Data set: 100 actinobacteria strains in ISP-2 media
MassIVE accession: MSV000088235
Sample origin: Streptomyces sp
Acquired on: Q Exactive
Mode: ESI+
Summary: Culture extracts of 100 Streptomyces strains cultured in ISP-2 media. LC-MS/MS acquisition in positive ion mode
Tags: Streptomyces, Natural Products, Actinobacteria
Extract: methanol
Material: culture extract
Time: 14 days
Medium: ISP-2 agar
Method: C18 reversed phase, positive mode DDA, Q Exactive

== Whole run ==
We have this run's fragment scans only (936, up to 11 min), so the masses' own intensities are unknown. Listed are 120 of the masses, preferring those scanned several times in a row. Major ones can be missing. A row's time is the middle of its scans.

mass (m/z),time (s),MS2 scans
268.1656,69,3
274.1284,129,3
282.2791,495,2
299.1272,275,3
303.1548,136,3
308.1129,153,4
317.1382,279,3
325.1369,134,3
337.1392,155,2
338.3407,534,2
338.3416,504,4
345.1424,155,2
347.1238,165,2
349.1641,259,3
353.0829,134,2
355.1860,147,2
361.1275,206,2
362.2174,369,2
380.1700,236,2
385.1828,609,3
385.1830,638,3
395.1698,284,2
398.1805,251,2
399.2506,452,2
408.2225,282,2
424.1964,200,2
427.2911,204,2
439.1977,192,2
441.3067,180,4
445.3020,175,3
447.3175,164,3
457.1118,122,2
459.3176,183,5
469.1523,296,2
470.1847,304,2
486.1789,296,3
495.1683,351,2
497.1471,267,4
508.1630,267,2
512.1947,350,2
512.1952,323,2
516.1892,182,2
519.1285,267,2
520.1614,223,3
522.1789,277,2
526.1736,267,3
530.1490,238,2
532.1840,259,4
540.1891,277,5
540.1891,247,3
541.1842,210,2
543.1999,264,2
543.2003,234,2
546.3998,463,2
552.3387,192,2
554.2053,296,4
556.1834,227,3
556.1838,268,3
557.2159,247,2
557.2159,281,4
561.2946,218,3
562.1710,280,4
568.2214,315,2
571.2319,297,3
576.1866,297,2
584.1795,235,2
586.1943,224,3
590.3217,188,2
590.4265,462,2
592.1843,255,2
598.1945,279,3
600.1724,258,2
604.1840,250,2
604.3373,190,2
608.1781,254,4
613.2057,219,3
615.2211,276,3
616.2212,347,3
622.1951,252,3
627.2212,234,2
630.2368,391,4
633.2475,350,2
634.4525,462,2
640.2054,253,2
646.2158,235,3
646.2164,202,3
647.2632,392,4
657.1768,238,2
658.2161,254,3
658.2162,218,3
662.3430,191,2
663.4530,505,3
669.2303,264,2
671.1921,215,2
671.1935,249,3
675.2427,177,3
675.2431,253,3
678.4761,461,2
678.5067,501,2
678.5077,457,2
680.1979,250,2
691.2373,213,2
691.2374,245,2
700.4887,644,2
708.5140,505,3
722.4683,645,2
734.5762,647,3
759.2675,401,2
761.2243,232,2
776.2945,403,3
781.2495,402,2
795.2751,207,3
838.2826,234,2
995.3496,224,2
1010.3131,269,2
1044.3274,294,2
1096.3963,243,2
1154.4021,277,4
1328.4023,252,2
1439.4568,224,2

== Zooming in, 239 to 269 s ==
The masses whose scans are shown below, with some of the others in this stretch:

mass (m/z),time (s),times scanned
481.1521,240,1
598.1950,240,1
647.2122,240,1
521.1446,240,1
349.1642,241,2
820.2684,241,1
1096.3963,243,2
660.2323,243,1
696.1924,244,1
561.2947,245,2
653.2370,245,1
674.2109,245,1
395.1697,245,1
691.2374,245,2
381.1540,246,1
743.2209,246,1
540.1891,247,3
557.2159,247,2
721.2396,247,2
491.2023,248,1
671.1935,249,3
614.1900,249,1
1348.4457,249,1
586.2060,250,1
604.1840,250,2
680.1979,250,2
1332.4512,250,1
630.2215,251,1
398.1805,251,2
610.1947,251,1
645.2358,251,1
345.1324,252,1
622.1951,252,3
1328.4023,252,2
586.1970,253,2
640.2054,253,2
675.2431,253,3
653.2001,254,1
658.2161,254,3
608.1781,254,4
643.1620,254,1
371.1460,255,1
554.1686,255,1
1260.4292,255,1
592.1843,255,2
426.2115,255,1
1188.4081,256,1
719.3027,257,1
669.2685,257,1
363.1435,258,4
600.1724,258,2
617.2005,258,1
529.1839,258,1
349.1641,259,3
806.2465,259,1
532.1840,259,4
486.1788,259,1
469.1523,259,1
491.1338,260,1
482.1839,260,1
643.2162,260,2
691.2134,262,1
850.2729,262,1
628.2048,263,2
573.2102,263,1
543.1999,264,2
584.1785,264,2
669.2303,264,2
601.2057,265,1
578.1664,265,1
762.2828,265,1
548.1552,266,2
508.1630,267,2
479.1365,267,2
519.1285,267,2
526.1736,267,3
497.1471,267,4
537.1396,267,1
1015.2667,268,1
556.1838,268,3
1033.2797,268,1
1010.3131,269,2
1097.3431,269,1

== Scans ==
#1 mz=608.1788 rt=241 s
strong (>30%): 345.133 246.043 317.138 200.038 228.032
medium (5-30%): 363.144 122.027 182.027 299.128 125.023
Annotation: Tentative composition C26H35NNaO12S+. This ion alone may not settle the call.
Peak formulas, by exact mass: 122.027 = C3H8NO2S+ | 125.023 = C6H5O3+ | 182.027 = C8H8NO2S+ | 200.038 = C8H10NO3S+ | 228.032 = C9H10NO4S+ | 246.043 = C9H12NO5S+

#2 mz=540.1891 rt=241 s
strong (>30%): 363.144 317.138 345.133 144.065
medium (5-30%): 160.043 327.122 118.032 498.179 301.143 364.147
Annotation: Tentative composition C25H34NO10S+.
Peak formulas, by exact mass: 118.032 = C4H8NOS+ | 144.065 = C6H10NO3+ | 160.043 = C6H10NO2S+ | 301.143 = C18H21O4+ | 327.122 = C19H19O5+ | 498.179 = C23H32NO9S+ (C2H2O lost)

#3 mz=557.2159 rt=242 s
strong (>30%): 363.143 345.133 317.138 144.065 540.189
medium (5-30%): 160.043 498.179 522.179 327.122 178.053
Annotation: Tentative composition C25H37N2O10S+.
Peak formulas, by exact mass: 144.065 = C6H10NO3+ | 160.043 = C6H10NO2S+ | 178.053 = C6H12NO3S+ | 498.179 = C23H32NO9S+ (C2H5NO lost) | 522.179 = C25H32NO9S+ (H2O + NH3 lost) | 540.189 = C25H34NO10S+ (NH3 lost)

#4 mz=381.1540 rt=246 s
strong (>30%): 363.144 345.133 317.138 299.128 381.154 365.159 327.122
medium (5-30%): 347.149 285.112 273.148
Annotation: Ion formula C19H25O8+; adduct and structure open.
Peak formulas, by exact mass: 273.148 = C17H21O3+ (C2H4O5 lost) | 285.112 = C17H17O4+ | 299.128 = C18H19O4+ | 327.122 = C19H19O5+ (3 H2O lost) | 381.154 = C19H25O8+ (precursor)

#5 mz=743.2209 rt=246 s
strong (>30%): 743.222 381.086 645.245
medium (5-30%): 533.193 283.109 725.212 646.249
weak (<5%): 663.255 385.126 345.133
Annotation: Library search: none. No confident formula. Mass differences fit H2O to 725.212, HPO3 to 663.255, H3PO4 to 645.245.

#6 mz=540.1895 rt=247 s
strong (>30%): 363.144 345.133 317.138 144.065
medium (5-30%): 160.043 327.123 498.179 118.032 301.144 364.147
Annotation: Tentative composition C25H34NO10S+.
Peak formulas, by exact mass: 118.032 = C4H8NOS+ | 144.065 = C6H10NO3+ | 160.043 = C6H10NO2S+ | 301.144 = C18H21O4+ | 327.123 = C19H19O5+ | 498.179 = C23H32NO9S+ (C2H2O lost)

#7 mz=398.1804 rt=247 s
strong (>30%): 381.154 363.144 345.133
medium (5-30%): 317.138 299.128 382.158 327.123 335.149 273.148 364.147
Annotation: Ion C19H28NO8+, likely [M+NH4]+ of C19H24O8; structure open.
Peak formulas, by exact mass: 273.148 = C17H21O3+ (C2H7NO5 lost) | 299.128 = C18H19O4+ | 327.123 = C19H19O5+ | 335.149 = C18H23O6+ (CH5NO2 lost) | 381.154 = C19H25O8+ (NH3 lost)

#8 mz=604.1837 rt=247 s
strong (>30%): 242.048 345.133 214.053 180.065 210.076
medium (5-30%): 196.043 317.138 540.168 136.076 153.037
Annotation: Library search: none. Formula candidates: C29H34NO11S+, score 0.11. Mass differences fit CH2O2 + H2O to 540.168.

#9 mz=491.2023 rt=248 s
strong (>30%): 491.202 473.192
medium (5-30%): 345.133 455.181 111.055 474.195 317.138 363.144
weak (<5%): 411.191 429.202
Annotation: Ion C24H31N2O9+, likely [M+H]+ of C24H30N2O9; structure open.
Peak formulas, by exact mass: 111.055 = C5H7N2O+ | 411.191 = C23H27N2O5+ (CH4O4 lost) | 429.202 = C23H29N2O6+ (CH2O3 lost) | 455.181 = C24H27N2O7+ (2 H2O lost) | 473.192 = C24H29N2O8+ (H2O lost) | 491.202 = C24H31N2O9+ (precursor)

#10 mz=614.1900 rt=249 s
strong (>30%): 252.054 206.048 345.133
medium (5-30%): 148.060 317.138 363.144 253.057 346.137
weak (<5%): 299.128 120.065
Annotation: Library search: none. Formula candidates: C27H36NO13S+, score 0.09.

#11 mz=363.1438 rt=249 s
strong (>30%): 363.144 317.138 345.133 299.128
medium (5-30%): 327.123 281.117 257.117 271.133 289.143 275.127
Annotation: Ion formula C19H23O7+; adduct and structure open.
Peak formulas, by exact mass: 257.117 = C16H17O3+ (C3H6O4 lost) | 271.133 = C17H19O3+ (C2H4O4 lost) | 275.127 = C16H19O4+ (C3H4O3 lost) | 281.117 = C18H17O3+ | 289.143 = C17H21O4+ (C2H2O3 lost) | 299.128 = C18H19O4+ (CH2O2 + H2O lost) | 327.123 = C19H19O5+ (2 H2O lost)

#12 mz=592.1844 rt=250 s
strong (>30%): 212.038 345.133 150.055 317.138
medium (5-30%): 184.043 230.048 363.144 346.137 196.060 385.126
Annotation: Tentative composition C28H34NO11S+. This ion alone may not settle the call.
Peak formulas, by exact mass: 150.055 = C8H8NO2+ | 184.043 = C8H10NO2S+ | 196.060 = C9H10NO4+ | 212.038 = C9H10NO3S+ | 230.048 = C9H12NO4S+ | 385.126 = C25H21O2S+

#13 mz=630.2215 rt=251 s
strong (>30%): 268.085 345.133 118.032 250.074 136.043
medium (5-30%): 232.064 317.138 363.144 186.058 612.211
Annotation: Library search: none. Formula candidates: C28H40NO13S+, score 0.11. Mass differences fit H2O to 612.211.

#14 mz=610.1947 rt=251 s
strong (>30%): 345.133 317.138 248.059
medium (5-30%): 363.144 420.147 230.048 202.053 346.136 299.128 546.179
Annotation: Ion C28H36NO12S+, likely [M+H]+ of C28H35NO12S; structure open.
Peak formulas, by exact mass: 202.053 = C8H12NO3S+ | 230.048 = C9H12NO4S+ | 248.059 = C9H14NO5S+ | 299.128 = C18H19O4+ | 420.147 = C21H26NO6S+ (C7H10O6 lost) | 546.179 = C27H32NO9S+ (CH2O2 + H2O lost)

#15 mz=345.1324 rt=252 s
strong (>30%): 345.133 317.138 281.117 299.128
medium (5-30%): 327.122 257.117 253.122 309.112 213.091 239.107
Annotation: Ion formula C19H21O6+; adduct and structure open.
Peak formulas, by exact mass: 213.091 = C14H13O2+ (C5H8O4 lost) | 239.107 = C16H15O2+ (C3H6O4 lost) | 253.122 = C17H17O2+ (C2H4O4 lost) | 257.117 = C16H17O3+ (C3H4O3 lost) | 281.117 = C18H17O3+ (CH2O2 + H2O lost) | 299.128 = C18H19O4+ (CH2O2 lost) | 309.112 = C19H17O4+ (2 H2O lost) | 327.122 = C19H19O5+ (H2O lost)

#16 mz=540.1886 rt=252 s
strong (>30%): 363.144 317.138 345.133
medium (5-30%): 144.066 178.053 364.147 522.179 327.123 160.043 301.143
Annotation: Tentative composition C25H34NO10S+.
Peak formulas, by exact mass: 144.066 = C6H10NO3+ | 160.043 = C6H10NO2S+ | 178.053 = C6H12NO3S+ | 301.143 = C18H21O4+ | 327.123 = C19H19O5+ | 522.179 = C25H32NO9S+ (H2O lost)

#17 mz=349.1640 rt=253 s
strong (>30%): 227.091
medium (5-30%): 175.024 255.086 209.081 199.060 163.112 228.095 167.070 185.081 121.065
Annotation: Tentative composition C19H25O6+.
Peak formulas, by exact mass: 121.065 = C8H9O+ | 163.112 = C11H15O+ (C8H10O5 lost) | 167.070 = C9H11O3+ (C10H14O3 lost) | 175.024 = C6H7O6+ (C13H18 lost) | 185.081 = C9H13O4+ (C10H12O2 lost) | 199.060 = C9H11O5+ (C10H14O lost) | 209.081 = C11H13O4+ (C8H12O2 lost) | 227.091 = C11H15O5+ (C8H10O lost) | 255.086 = C12H15O6+ (C7H10 lost)

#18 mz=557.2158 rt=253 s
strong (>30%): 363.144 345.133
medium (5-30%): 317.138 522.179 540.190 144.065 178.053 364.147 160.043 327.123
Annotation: Tentative composition C25H37N2O10S+.
Peak formulas, by exact mass: 144.065 = C6H10NO3+ | 160.043 = C6H10NO2S+ | 178.053 = C6H12NO3S+ | 522.179 = C25H32NO9S+ (H2O + NH3 lost) | 540.190 = C25H34NO10S+ (NH3 lost)

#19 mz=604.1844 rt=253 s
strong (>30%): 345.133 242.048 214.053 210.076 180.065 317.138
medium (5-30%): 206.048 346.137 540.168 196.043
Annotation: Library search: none. Formula candidates: C29H34NO11S+, score 0.16. Mass differences fit CH2O2 + H2O to 540.168.

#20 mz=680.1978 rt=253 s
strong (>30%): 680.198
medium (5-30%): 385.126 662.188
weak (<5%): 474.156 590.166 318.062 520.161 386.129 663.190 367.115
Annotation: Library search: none. Formula candidates: C27H39NO17P+, score 0.83. The first would be C27H38NO17P as [M+H]+. Assuming C27H39NO17P+: assigned product ions: 662.188 C27H37NO16P+, 590.166 C24H33NO14P+, 385.126 C14H26O10P+, 367.115 C14H24O9P+, 318.062 C15H12NO7+. Mass differences fit H2O to 662.188.

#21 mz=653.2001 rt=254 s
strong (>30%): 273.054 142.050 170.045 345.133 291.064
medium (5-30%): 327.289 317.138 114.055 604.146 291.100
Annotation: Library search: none. Formula candidates: C32H33N2O13+, score 0.18. By mass alone: 142.050 C6H8NO3+, 114.055 C5H8NO2+.

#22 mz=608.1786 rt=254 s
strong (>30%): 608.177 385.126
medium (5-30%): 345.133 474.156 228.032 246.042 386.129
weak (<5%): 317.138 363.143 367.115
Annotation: Tentative composition C26H35NNaO12S+. This ion alone may not settle the call.
Peak formulas, by exact mass: 228.032 = C9H10NO4S+ | 246.042 = C9H12NO5S+ | 367.115 = C19H20NaO6+ | 608.177 = C26H35NNaO12S+ (precursor)

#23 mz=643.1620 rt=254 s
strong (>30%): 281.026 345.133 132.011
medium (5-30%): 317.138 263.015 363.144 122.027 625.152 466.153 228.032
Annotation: Level 4: C24H30F3N2O15+.
Peak formulas, by exact mass: 122.027 = C6H3FN2+• | 228.032 = C6H8F2NO6+ | 625.152 = C24H28F3N2O14+ (H2O lost)

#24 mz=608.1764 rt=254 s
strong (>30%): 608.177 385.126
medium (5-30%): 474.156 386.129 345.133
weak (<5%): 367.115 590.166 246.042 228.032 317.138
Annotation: Tentative composition C26H35NNaO12S+. This ion alone may not settle the call.
Peak formulas, by exact mass: 228.032 = C9H10NO4S+ | 367.115 = C19H20NaO6+ | 590.166 = C26H33NNaO11S+ (H2O lost) | 608.177 = C26H35NNaO12S+ (precursor)

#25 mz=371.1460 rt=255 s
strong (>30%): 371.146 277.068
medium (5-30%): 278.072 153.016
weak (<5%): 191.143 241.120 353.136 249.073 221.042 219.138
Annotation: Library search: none. Formula candidates: C19H24NaO6+, score 0.12.

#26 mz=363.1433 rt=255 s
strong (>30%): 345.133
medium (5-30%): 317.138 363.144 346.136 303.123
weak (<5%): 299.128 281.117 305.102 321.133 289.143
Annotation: Ion formula C19H23O7+; adduct and structure open. This scan alone may not settle the call.
Peak formulas, by exact mass: 281.117 = C18H17O3+ | 299.128 = C18H19O4+ (CH2O2 + H2O lost) | 303.123 = C17H19O5+ (C2H4O2 lost)

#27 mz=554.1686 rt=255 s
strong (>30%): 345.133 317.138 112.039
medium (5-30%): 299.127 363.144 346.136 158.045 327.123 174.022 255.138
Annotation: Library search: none. Formula candidates: C25H32NO11S+, score 0.23. By mass alone: 112.039 C5H6NO2+.

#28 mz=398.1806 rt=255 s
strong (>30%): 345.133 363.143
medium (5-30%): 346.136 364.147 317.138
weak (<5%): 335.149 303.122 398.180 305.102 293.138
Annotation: Tentative composition C19H28NO8+.
Peak formulas, by exact mass: 303.122 = C17H19O5+ | 335.149 = C18H23O6+ (CH5NO2 lost) | 398.180 = C19H28NO8+ (precursor)

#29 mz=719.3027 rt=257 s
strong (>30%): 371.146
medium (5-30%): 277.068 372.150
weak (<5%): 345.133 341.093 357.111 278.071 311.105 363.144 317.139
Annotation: Tentative composition C38H48NaO12+.
Peak formulas, by exact mass: 277.068 = C12H14NaO6+ | 371.146 = C19H24NaO6+

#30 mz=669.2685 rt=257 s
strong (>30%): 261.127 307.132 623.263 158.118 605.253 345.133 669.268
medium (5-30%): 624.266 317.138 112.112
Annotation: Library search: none. Formula candidates: C34H41N2O12+, score 0.19. Mass differences fit CH2O2 to 623.263, CH2O2 + H2O to 605.253. By mass alone: 112.112 C7H14N+.

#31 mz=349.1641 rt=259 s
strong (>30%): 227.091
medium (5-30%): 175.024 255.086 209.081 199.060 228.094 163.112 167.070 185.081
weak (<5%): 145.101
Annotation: Tentative composition C19H25O6+.
Peak formulas, by exact mass: 145.101 = C11H13+ | 163.112 = C11H15O+ (C8H10O5 lost) | 167.070 = C9H11O3+ (C10H14O3 lost) | 175.024 = C6H7O6+ (C13H18 lost) | 185.081 = C9H13O4+ (C10H12O2 lost) | 199.060 = C9H11O5+ (C10H14O lost) | 209.081 = C11H13O4+ (C8H12O2 lost) | 227.091 = C11H15O5+ (C8H10O lost) | 255.086 = C12H15O6+ (C7H10 lost)

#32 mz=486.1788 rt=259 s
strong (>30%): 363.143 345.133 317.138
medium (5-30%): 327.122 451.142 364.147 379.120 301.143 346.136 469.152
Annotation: [M+NH4]+ of C25H24O9; a weak lead is Echoside B, COc1c(-c2ccccc2)cc(OC2OC(C(=O)O)C(O)C(O)C2O)c(-c2ccccc2)c1O or something close to it. This scan alone may not settle the call.
Peak formulas, by exact mass: 301.143 = C18H21O4+ (C7H7NO5 lost) | 327.122 = C19H19O5+ (C6H9NO4 lost)

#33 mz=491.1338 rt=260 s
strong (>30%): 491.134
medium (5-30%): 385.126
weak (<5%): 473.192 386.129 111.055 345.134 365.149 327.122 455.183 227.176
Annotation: Appears at about the same time as scan 32, and together they fit one molecule, C25H24O9, as [M+NH4]+ there and [M+Na]+ here. That would make the ion C25H24NaO9+.

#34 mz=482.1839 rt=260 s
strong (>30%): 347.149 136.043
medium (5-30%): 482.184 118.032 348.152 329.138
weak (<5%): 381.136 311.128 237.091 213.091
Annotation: Tentative composition C26H28NO8+. This scan alone may not settle the call.

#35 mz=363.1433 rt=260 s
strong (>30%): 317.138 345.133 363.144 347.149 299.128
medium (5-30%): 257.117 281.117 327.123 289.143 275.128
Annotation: Ion formula C19H23O7+; adduct and structure open.
Peak formulas, by exact mass: 257.117 = C16H17O3+ (C3H6O4 lost) | 275.128 = C16H19O4+ (C3H4O3 lost) | 281.117 = C18H17O3+ | 289.143 = C17H21O4+ (C2H2O3 lost) | 299.128 = C18H19O4+ (CH2O2 + H2O lost) | 327.123 = C19H19O5+ (2 H2O lost)

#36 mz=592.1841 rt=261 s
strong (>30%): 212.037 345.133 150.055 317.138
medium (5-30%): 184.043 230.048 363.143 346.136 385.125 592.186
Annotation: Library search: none. Formula candidates: C28H34NO11S+, score 0.14.

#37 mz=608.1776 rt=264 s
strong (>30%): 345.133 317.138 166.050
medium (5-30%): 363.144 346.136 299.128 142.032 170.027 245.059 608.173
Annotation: Tentative composition C26H35NNaO12S+. This ion alone may not settle the call.
Peak formulas, by exact mass: 142.032 = C6H8NOS+ | 166.050 = C8H8NO3+ | 170.027 = C7H8NO2S+ | 245.059 = C17H9O2+ | 608.173 = C26H35NNaO12S+ (precursor)

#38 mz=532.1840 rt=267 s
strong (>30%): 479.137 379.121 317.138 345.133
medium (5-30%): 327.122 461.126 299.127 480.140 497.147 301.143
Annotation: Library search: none. Formula candidates: C27H34NO6S2+, score 0.08. Mass differences fit H2O + NH3 to 497.147.

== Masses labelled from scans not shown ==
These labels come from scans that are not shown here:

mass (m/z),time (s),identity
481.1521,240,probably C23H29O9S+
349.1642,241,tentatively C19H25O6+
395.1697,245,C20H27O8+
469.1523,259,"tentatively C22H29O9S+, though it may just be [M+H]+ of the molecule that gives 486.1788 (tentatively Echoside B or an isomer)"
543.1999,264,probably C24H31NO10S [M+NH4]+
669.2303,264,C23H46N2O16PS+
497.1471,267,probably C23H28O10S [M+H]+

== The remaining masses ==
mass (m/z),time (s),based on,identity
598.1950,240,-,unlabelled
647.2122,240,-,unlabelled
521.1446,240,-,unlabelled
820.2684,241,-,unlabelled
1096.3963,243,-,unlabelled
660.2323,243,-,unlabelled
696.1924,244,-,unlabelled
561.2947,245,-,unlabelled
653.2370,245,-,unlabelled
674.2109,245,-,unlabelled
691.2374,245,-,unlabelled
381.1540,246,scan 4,C19H25O8+
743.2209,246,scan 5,unlabelled
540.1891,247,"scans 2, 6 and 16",tentatively C25H34NO10S+
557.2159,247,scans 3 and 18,tentatively C25H37N2O10S+
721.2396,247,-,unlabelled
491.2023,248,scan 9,probably C24H30N2O9 [M+H]+
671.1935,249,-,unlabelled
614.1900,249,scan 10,unlabelled
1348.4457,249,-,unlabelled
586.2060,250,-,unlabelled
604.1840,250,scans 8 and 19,unlabelled
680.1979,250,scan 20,unlabelled
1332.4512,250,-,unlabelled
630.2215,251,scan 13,unlabelled
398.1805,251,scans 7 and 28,probably C19H24O8 [M+NH4]+
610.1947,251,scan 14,probably C28H35NO12S [M+H]+
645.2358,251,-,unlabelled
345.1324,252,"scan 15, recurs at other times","C19H21O6+ (perhaps background, or a peak's tail)"
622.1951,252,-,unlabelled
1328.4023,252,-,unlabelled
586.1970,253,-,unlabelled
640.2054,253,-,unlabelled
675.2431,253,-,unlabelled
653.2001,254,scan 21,unlabelled
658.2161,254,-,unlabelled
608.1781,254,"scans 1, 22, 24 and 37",tentatively C26H35NNaO12S+
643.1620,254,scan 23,C24H30F3N2O15+
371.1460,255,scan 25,unlabelled
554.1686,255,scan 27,unlabelled
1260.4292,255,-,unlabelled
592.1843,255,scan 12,tentatively C28H34NO11S+
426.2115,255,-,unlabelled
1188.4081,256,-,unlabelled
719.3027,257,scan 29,tentatively C38H48NaO12+
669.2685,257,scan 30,unlabelled
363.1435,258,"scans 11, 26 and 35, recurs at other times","C19H23O7+ (perhaps background, or a peak's tail)"
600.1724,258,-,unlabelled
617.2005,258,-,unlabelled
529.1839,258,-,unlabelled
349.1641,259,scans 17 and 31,tentatively C19H25O6+
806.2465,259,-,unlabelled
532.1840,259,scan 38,unlabelled
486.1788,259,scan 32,"tentatively Echoside B or an isomer, C25H24O9 [M+NH4]+"
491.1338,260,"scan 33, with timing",probably [M+Na]+ of the molecule that gives 486.1788 (tentatively Echoside B or an isomer)
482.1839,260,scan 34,tentatively C26H28NO8+
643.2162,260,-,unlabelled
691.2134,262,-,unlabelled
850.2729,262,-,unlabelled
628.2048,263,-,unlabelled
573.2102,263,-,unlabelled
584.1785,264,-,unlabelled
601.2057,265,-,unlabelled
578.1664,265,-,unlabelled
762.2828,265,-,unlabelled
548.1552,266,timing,probably [M+Na]+ of the molecule that gives 543.1999 (C24H31NO10S)
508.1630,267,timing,probably [M+H-H2O]+ of the molecule that gives 543.1999 (C24H31NO10S)
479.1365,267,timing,probably [M+H-H2O]+ of the molecule that gives 497.1471 (C23H28O10S)
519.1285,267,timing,probably [M+Na]+ of the molecule that gives 497.1471 (C23H28O10S)
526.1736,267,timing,probably [M+H]+ of the molecule that gives 543.1999 (C24H31NO10S)
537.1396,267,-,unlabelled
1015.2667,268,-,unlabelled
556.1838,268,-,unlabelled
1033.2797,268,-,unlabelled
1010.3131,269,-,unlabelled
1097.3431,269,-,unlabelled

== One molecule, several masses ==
- At 259 s, 2 masses probably come from one molecule, tentatively Echoside B or an isomer (C25H24O9): 486.1788 [M+NH4]+ and 491.1338 [M+Na]+.
- At 264 s, 4 masses probably come from one molecule, C24H31NO10S: 543.1999 [M+NH4]+, 526.1736 [M+H]+, 548.1552 [M+Na]+ and 508.1630 [M+H-H2O]+.
- At 267 s, 3 masses probably come from one molecule, C23H28O10S: 497.1471 [M+H]+, 519.1285 [M+Na]+ and 479.1365 [M+H-H2O]+.